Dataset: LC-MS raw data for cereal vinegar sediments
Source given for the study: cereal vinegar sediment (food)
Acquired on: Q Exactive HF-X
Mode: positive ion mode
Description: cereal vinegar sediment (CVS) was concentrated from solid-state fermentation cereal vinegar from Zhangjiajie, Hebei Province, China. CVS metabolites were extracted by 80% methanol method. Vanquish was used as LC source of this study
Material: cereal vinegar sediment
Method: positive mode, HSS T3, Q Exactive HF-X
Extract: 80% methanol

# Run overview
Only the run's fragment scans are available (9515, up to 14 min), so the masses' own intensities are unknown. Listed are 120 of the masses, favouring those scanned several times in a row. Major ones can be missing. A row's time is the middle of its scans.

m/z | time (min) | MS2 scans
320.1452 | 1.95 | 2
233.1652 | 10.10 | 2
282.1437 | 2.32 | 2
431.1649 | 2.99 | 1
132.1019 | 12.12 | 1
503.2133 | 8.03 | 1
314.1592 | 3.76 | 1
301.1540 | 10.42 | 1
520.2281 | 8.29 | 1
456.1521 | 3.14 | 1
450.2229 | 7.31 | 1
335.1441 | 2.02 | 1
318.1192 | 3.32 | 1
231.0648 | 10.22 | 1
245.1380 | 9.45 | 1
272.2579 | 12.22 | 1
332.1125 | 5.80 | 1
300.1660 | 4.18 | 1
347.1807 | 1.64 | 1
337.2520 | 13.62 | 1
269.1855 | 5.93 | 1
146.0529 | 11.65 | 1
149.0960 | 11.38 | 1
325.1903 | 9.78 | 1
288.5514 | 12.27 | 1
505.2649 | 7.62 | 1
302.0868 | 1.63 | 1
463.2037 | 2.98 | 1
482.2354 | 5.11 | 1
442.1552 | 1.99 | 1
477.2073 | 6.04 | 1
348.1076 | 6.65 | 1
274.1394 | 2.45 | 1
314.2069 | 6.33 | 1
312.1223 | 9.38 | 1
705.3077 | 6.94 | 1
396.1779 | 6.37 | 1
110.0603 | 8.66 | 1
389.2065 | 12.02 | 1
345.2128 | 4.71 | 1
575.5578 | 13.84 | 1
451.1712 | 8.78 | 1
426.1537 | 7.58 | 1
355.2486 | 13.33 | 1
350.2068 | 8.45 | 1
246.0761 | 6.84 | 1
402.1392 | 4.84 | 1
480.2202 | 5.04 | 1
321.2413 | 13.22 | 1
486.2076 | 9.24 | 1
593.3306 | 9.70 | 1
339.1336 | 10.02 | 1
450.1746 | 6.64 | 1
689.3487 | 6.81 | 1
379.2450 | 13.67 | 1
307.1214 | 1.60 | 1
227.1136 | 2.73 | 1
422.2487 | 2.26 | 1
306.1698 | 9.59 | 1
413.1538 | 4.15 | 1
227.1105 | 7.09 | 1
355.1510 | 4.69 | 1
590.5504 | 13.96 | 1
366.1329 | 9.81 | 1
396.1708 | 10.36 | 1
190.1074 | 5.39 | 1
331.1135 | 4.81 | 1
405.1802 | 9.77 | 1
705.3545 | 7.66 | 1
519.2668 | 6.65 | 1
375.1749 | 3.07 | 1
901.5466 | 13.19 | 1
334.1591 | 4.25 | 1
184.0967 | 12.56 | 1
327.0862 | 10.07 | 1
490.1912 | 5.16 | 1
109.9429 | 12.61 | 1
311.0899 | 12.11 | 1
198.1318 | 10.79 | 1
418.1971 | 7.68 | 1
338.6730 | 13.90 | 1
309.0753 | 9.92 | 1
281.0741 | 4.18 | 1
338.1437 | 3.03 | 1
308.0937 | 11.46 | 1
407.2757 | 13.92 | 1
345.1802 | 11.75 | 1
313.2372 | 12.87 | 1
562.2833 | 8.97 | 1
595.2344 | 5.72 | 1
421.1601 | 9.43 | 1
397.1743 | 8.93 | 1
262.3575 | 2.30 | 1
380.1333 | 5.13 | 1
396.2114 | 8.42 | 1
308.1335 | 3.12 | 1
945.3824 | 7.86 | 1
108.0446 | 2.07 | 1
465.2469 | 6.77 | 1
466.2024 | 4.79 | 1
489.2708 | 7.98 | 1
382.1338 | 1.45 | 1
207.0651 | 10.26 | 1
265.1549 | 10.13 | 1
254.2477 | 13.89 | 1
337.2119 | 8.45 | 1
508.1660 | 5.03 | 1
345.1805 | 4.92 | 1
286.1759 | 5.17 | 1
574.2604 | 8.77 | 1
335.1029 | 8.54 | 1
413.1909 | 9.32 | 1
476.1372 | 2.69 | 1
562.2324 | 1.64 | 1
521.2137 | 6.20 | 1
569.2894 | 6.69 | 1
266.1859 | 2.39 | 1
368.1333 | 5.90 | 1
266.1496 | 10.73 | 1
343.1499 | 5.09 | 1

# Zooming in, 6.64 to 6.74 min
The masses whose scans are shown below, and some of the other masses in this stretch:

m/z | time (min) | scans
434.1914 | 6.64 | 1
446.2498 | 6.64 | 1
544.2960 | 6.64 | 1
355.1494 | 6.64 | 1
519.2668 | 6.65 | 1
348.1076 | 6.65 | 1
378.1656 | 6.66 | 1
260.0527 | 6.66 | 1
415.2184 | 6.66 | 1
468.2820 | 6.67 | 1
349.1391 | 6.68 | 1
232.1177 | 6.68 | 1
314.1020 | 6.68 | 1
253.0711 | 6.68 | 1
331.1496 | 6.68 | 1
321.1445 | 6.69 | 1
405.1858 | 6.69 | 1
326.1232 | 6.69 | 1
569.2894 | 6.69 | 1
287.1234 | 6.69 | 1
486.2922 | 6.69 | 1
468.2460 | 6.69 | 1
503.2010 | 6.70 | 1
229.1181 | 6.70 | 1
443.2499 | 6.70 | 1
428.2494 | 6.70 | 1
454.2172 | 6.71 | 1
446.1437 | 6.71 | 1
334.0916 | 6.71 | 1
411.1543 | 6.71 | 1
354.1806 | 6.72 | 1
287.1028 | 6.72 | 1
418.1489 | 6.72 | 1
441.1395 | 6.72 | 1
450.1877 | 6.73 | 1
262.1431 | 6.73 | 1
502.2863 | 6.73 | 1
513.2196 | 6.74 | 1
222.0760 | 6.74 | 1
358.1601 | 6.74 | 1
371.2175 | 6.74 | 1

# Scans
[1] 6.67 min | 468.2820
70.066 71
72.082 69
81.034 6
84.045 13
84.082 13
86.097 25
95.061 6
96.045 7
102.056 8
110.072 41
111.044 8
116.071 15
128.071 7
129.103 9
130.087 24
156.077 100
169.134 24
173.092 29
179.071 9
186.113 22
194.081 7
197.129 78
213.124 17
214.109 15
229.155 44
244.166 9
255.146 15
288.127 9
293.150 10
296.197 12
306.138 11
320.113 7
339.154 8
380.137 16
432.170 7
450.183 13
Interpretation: Tentative composition C22H38N5O6+. This ion alone may not settle the call.
Peak assignments:
306.138: C19H18N2O2+•
293.150: C15H21N2O4+
255.146: C11H19N4O3+
244.166: C11H22N3O3+
229.155: C11H21N2O3+
214.109: C10H16NO4+
213.124: C10H17N2O3+
197.129: C10H17N2O2+
186.113: C9H16NO3+
179.071: C10H11O3+
173.092: C7H13N2O3+
169.134: C9H17N2O+
156.077: C6H10N3O2+
130.087: C6H12NO2+
129.103: C6H13N2O+
128.071: C6H10NO2+
116.071: C5H10NO2+
111.044: C6H7O2+
110.072: C5H8N3+
102.056: C4H8NO2+
96.045: C5H6NO+
95.061: C5H7N2+
86.097: C5H12N+
84.082: C5H10N+
84.045: C4H6NO+
81.034: C5H5O+
72.082: C4H10N+
70.066: C4H8N+

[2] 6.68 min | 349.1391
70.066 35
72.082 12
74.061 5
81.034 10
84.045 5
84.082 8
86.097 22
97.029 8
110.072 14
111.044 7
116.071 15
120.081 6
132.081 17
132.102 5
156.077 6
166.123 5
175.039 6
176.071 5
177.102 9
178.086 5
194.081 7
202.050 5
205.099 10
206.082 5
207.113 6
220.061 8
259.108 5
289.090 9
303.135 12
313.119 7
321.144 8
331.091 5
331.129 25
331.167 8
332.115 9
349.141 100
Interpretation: Composition C17H21N2O6+; not identified further.
Peak assignments:
349.141: C17H21N2O6+ (precursor)
332.115: C17H18NO6+
331.129: C17H19N2O5+
313.119: C17H17N2O4+
303.135: C16H19N2O4+
259.108: C14H15N2O3+
220.061: C11H10NO4+
207.113: C11H15N2O2+
206.082: C11H12NO3+
205.099: C11H13N2O2+
202.050: C11H8NO3+
194.081: C10H12NO3+
178.086: C10H12NO2+
177.102: C10H13N2O+
176.071: C10H10NO2+
175.039: C10H7O3+
166.123: C10H16NO+
132.102: C6H14NO2+
132.081: C9H10N+
120.081: C8H10N+
116.071: C5H10NO2+
111.044: C6H7O2+
97.029: C5H5O2+
86.097: C5H12N+
84.082: C5H10N+
84.045: C4H6NO+
81.034: C5H5O+
74.061: C3H8NO+
72.082: C4H10N+
70.066: C4H8N+

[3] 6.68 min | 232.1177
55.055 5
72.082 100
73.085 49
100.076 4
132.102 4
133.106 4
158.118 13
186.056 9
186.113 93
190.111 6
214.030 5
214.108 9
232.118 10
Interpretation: Likely formula C10H17NO5 ([M+H]+, ion C10H18NO5+). Likely class: Carboxylic acids and derivatives.
Peak assignments:
232.118: C10H18NO5+ (precursor)
214.108: C10H16NO4+
186.113: C9H16NO3+
158.118: C8H16NO2+
132.102: C6H14NO2+
100.076: C5H10NO+
72.082: C4H10N+
55.055: C4H7+

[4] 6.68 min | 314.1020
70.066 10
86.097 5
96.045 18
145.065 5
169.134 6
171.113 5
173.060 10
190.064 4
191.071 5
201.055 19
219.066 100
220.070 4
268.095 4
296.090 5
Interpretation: Composition C17H16NO5+; not identified further.
Peak assignments:
219.066: C12H11O4+
201.055: C12H9O3+
191.071: C11H11O3+
173.060: C11H9O2+
145.065: C10H9O+
96.045: C5H6NO+
70.066: C4H8N+

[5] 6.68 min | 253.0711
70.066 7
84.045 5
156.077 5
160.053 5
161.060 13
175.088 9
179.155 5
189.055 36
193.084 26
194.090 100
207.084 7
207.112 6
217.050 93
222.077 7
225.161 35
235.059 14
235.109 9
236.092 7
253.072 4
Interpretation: Likely formula C12H12O6 ([M+H]+, ion C12H13O6+).

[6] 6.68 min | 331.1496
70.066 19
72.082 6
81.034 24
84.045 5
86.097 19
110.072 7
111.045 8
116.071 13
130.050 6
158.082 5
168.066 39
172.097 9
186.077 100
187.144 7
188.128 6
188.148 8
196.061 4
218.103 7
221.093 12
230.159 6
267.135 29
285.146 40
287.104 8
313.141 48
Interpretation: Tentative composition C14H23N2O7+. Possibly formed in the source.
Peak assignments:
313.141: C14H21N2O6+
285.146: C13H21N2O5+
267.135: C13H19N2O4+
221.093: C11H13N2O3+
218.103: C9H16NO5+
196.061: C9H10NO4+
188.128: C9H18NO3+
187.144: C9H19N2O2+
186.077: C8H12NO4+
172.097: C8H14NO3+
168.066: C8H10NO3+
158.082: C7H12NO3+
130.050: C5H8NO3+
116.071: C5H10NO2+
111.045: C6H7O2+
86.097: C5H12N+
84.045: C4H6NO+
81.034: C5H5O+
72.082: C4H10N+
70.066: C4H8N+

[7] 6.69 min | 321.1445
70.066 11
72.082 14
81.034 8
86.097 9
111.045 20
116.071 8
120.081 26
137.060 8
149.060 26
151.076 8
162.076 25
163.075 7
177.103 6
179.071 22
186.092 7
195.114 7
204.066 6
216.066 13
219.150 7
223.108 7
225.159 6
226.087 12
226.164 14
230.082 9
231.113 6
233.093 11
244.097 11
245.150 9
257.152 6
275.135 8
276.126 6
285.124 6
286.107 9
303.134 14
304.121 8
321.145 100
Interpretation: Tentative composition C16H21N2O5+.
Peak assignments:
321.145: C16H21N2O5+ (precursor)
303.134: C16H19N2O4+
285.124: C16H17N2O3+
244.097: C14H14NO3+
233.093: C12H13N2O3+
231.113: C13H15N2O2+
230.082: C13H12NO3+
226.087: C14H12NO2+
219.150: C13H19N2O+
216.066: C12H10NO3+
204.066: C11H10NO3+
195.114: C10H15N2O2+
186.092: C12H12NO+
179.071: C10H11O3+
177.103: C10H13N2O+
163.075: C10H11O2+
162.076: C6H12NO4+
151.076: C9H11O2+
149.060: C9H9O2+
137.060: C8H9O2+
120.081: C8H10N+
116.071: C5H10NO2+
111.045: C6H7O2+
86.097: C5H12N+
81.034: C5H5O+
72.082: C4H10N+
70.066: C4H8N+

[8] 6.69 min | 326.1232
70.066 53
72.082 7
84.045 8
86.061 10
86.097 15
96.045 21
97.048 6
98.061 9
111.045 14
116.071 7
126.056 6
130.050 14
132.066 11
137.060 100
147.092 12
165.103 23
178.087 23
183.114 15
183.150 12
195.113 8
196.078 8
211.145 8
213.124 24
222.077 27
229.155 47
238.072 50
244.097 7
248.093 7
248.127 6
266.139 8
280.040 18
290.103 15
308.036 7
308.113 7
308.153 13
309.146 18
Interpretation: Likely formula C15H19NO7 ([M+H]+, ion C15H20NO7+).
Peak assignments:
290.103: C15H16NO5+
248.093: C13H14NO4+
244.097: C14H14NO3+
238.072: C11H12NO5+
222.077: C11H12NO4+
196.078: C13H10NO+
178.087: C10H12NO2+
137.060: C8H9O2+
132.066: C5H10NO3+
130.050: C5H8NO3+
126.056: C6H8NO2+
116.071: C5H10NO2+
111.045: C6H7O2+
98.061: C5H8NO+
96.045: C5H6NO+
86.097: C5H12N+
86.061: C4H8NO+
84.045: C4H6NO+
72.082: C4H10N+
70.066: C4H8N+

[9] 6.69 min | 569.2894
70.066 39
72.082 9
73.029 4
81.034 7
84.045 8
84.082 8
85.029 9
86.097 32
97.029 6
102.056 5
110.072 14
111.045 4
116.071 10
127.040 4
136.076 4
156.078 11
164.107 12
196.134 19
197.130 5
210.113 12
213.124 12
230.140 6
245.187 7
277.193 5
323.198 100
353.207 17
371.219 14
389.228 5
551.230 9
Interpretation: By mass alone: 156.078 C6H10N3O2+, 116.071 C5H10NO2+, 110.072 C5H8N3+, 97.029 C5H5O2+, 86.097 C5H12N+, 85.029 C4H5O2+, 84.082 C5H10N+, 84.045 C4H6NO+, 81.034 C5H5O+, 72.082 C4H10N+, 70.066 C4H8N+.

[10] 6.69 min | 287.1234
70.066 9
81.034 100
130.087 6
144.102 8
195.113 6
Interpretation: Composition C12H19N2O6+; not identified further.
Peak assignments:
195.113: C10H15N2O2+
144.102: C7H14NO2+
130.087: C6H12NO2+
81.034: C5H5O+
70.066: C4H8N+

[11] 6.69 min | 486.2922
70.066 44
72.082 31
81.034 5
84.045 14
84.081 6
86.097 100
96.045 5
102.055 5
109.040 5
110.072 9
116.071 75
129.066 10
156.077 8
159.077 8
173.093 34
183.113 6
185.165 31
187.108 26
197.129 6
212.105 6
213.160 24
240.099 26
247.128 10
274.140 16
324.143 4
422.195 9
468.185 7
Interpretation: Likely formula C22H39N5O7 ([M+H]+, ion C22H40N5O7+). Likely class: Polypeptides.
Peak assignments:
274.140: C11H20N3O5+
240.099: C10H14N3O4+
213.160: C11H21N2O2+
212.105: C9H14N3O3+
197.129: C10H17N2O2+
187.108: C8H15N2O3+
185.165: C10H21N2O+
183.113: C9H15N2O2+
173.093: C7H13N2O3+
159.077: C6H11N2O3+
156.077: C6H10N3O2+
129.066: C5H9N2O2+
116.071: C5H10NO2+
110.072: C5H8N3+
109.040: C5H5N2O+
102.055: C4H8NO2+
96.045: C5H6NO+
86.097: C5H12N+
84.081: C5H10N+
84.045: C4H6NO+
81.034: C5H5O+
72.082: C4H10N+
70.066: C4H8N+

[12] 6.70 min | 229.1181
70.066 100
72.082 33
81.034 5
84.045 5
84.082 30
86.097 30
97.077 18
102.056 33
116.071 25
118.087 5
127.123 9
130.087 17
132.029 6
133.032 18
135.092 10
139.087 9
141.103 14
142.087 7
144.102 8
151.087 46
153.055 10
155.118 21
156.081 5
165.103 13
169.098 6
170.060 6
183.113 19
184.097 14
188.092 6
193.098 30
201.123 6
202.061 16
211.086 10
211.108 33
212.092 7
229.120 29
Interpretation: Composition C10H17N2O4+; not identified further.
Peak assignments:
229.120: C10H17N2O4+ (precursor)
212.092: C10H14NO4+
211.108: C10H15N2O3+
211.086: C10H13NO4+•
201.123: C9H17N2O3+
193.098: C10H13N2O2+
188.092: C8H14NO4+
184.097: C9H14NO3+
183.113: C9H15N2O2+
169.098: C8H13N2O2+
165.103: C9H13N2O+
155.118: C8H15N2O+
153.055: C8H9O3+
151.087: C8H11N2O+
144.102: C7H14NO2+
142.087: C7H12NO2+
141.103: C7H13N2O+
139.087: C7H11N2O+
135.092: C8H11N2+
132.029: C4H6NO4+
130.087: C6H12NO2+
127.123: C7H15N2+
118.087: C5H12NO2+
116.071: C5H10NO2+
102.056: C4H8NO2+
97.077: C5H9N2+
86.097: C5H12N+
84.082: C5H10N+
84.045: C4H6NO+
81.034: C5H5O+
72.082: C4H10N+
70.066: C4H8N+

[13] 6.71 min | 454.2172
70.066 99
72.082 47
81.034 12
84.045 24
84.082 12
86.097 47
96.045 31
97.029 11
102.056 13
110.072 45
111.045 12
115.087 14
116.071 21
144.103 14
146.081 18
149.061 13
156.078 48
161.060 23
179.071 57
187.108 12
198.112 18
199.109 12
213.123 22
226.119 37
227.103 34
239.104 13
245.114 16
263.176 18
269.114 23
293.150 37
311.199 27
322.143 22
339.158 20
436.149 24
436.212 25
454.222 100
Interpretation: By mass alone: 156.078 C6H10N3O2+, 146.081 C6H12NO3+, 144.103 C7H14NO2+, 116.071 C5H10NO2+, 115.087 C5H11N2O+, 111.045 C6H7O2+, 110.072 C5H8N3+, 102.056 C4H8NO2+, 97.029 C5H5O2+, 96.045 C5H6NO+, 86.097 C5H12N+, 84.082 C5H10N+, 84.045 C4H6NO+, 81.034 C5H5O+, 72.082 C4H10N+, 70.066 C4H8N+.

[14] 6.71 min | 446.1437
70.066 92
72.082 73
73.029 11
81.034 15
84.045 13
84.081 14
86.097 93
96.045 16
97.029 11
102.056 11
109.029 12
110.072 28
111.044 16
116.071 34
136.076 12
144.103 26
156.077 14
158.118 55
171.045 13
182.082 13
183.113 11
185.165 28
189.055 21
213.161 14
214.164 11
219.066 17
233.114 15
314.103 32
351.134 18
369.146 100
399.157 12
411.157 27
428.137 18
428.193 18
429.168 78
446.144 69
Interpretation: Precursor loses C5H8O4 to 314.103. By mass alone: 158.118 C8H16NO2+, 156.077 C6H10N3O2+, 144.103 C7H14NO2+, 136.076 C8H10NO+, 116.071 C5H10NO2+, 111.044 C6H7O2+, 110.072 C5H8N3+, 109.029 C6H5O2+, 102.056 C4H8NO2+, 97.029 C5H5O2+, 96.045 C5H6NO+, 86.097 C5H12N+, 84.081 C5H10N+, 84.045 C4H6NO+, 81.034 C5H5O+, 73.029 C3H5O2+, 72.082 C4H10N+, 70.066 C4H8N+. Ranked ion formulas (unconfirmed): C21H21N5NaO5+ 0.20.

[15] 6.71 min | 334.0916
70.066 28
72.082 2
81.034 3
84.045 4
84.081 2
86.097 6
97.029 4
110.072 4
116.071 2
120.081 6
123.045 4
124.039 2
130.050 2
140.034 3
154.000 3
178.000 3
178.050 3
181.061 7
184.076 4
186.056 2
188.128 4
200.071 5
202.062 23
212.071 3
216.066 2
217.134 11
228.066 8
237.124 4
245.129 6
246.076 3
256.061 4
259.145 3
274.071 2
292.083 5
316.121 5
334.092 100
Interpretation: Likely metal adduct ion.

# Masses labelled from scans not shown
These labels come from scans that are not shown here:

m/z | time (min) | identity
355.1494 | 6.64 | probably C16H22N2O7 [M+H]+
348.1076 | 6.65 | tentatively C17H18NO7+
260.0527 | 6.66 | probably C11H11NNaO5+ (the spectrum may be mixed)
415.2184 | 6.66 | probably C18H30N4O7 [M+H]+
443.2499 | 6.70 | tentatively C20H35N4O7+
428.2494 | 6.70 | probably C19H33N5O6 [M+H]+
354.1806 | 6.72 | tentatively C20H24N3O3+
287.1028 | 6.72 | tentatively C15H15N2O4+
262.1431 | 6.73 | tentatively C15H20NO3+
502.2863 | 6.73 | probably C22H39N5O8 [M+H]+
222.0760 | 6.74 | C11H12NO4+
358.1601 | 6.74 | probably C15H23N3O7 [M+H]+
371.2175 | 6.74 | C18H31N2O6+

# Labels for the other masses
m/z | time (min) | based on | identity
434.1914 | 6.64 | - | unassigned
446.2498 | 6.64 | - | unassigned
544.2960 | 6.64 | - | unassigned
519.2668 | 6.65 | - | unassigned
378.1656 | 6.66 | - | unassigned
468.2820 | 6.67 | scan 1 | tentatively C22H38N5O6+
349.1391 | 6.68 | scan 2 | C17H21N2O6+
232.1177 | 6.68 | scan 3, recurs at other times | probably C10H17NO5 [M+H]+ (perhaps background, or a peak's tail)
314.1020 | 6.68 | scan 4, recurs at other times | C17H16NO5+ (perhaps background, or a peak's tail)
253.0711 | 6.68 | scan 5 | probably C12H12O6 [M+H]+
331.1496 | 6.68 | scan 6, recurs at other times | tentatively C14H23N2O7+ (perhaps background, or a peak's tail)
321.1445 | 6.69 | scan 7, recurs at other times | tentatively C16H21N2O5+ (perhaps background, or a peak's tail)
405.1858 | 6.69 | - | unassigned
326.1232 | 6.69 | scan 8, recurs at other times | probably C15H19NO7 [M+H]+ (perhaps background, or a peak's tail)
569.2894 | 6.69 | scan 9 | unassigned
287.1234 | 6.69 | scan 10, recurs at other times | C12H19N2O6+ (perhaps background, or a peak's tail)
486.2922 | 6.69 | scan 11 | probably C22H39N5O7 [M+H]+
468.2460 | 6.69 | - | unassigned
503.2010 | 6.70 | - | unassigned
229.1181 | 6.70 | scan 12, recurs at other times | C10H17N2O4+ (perhaps background, or a peak's tail)
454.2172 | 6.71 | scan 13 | unassigned
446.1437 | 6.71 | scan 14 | unassigned
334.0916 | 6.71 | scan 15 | probably a metal adduct ion
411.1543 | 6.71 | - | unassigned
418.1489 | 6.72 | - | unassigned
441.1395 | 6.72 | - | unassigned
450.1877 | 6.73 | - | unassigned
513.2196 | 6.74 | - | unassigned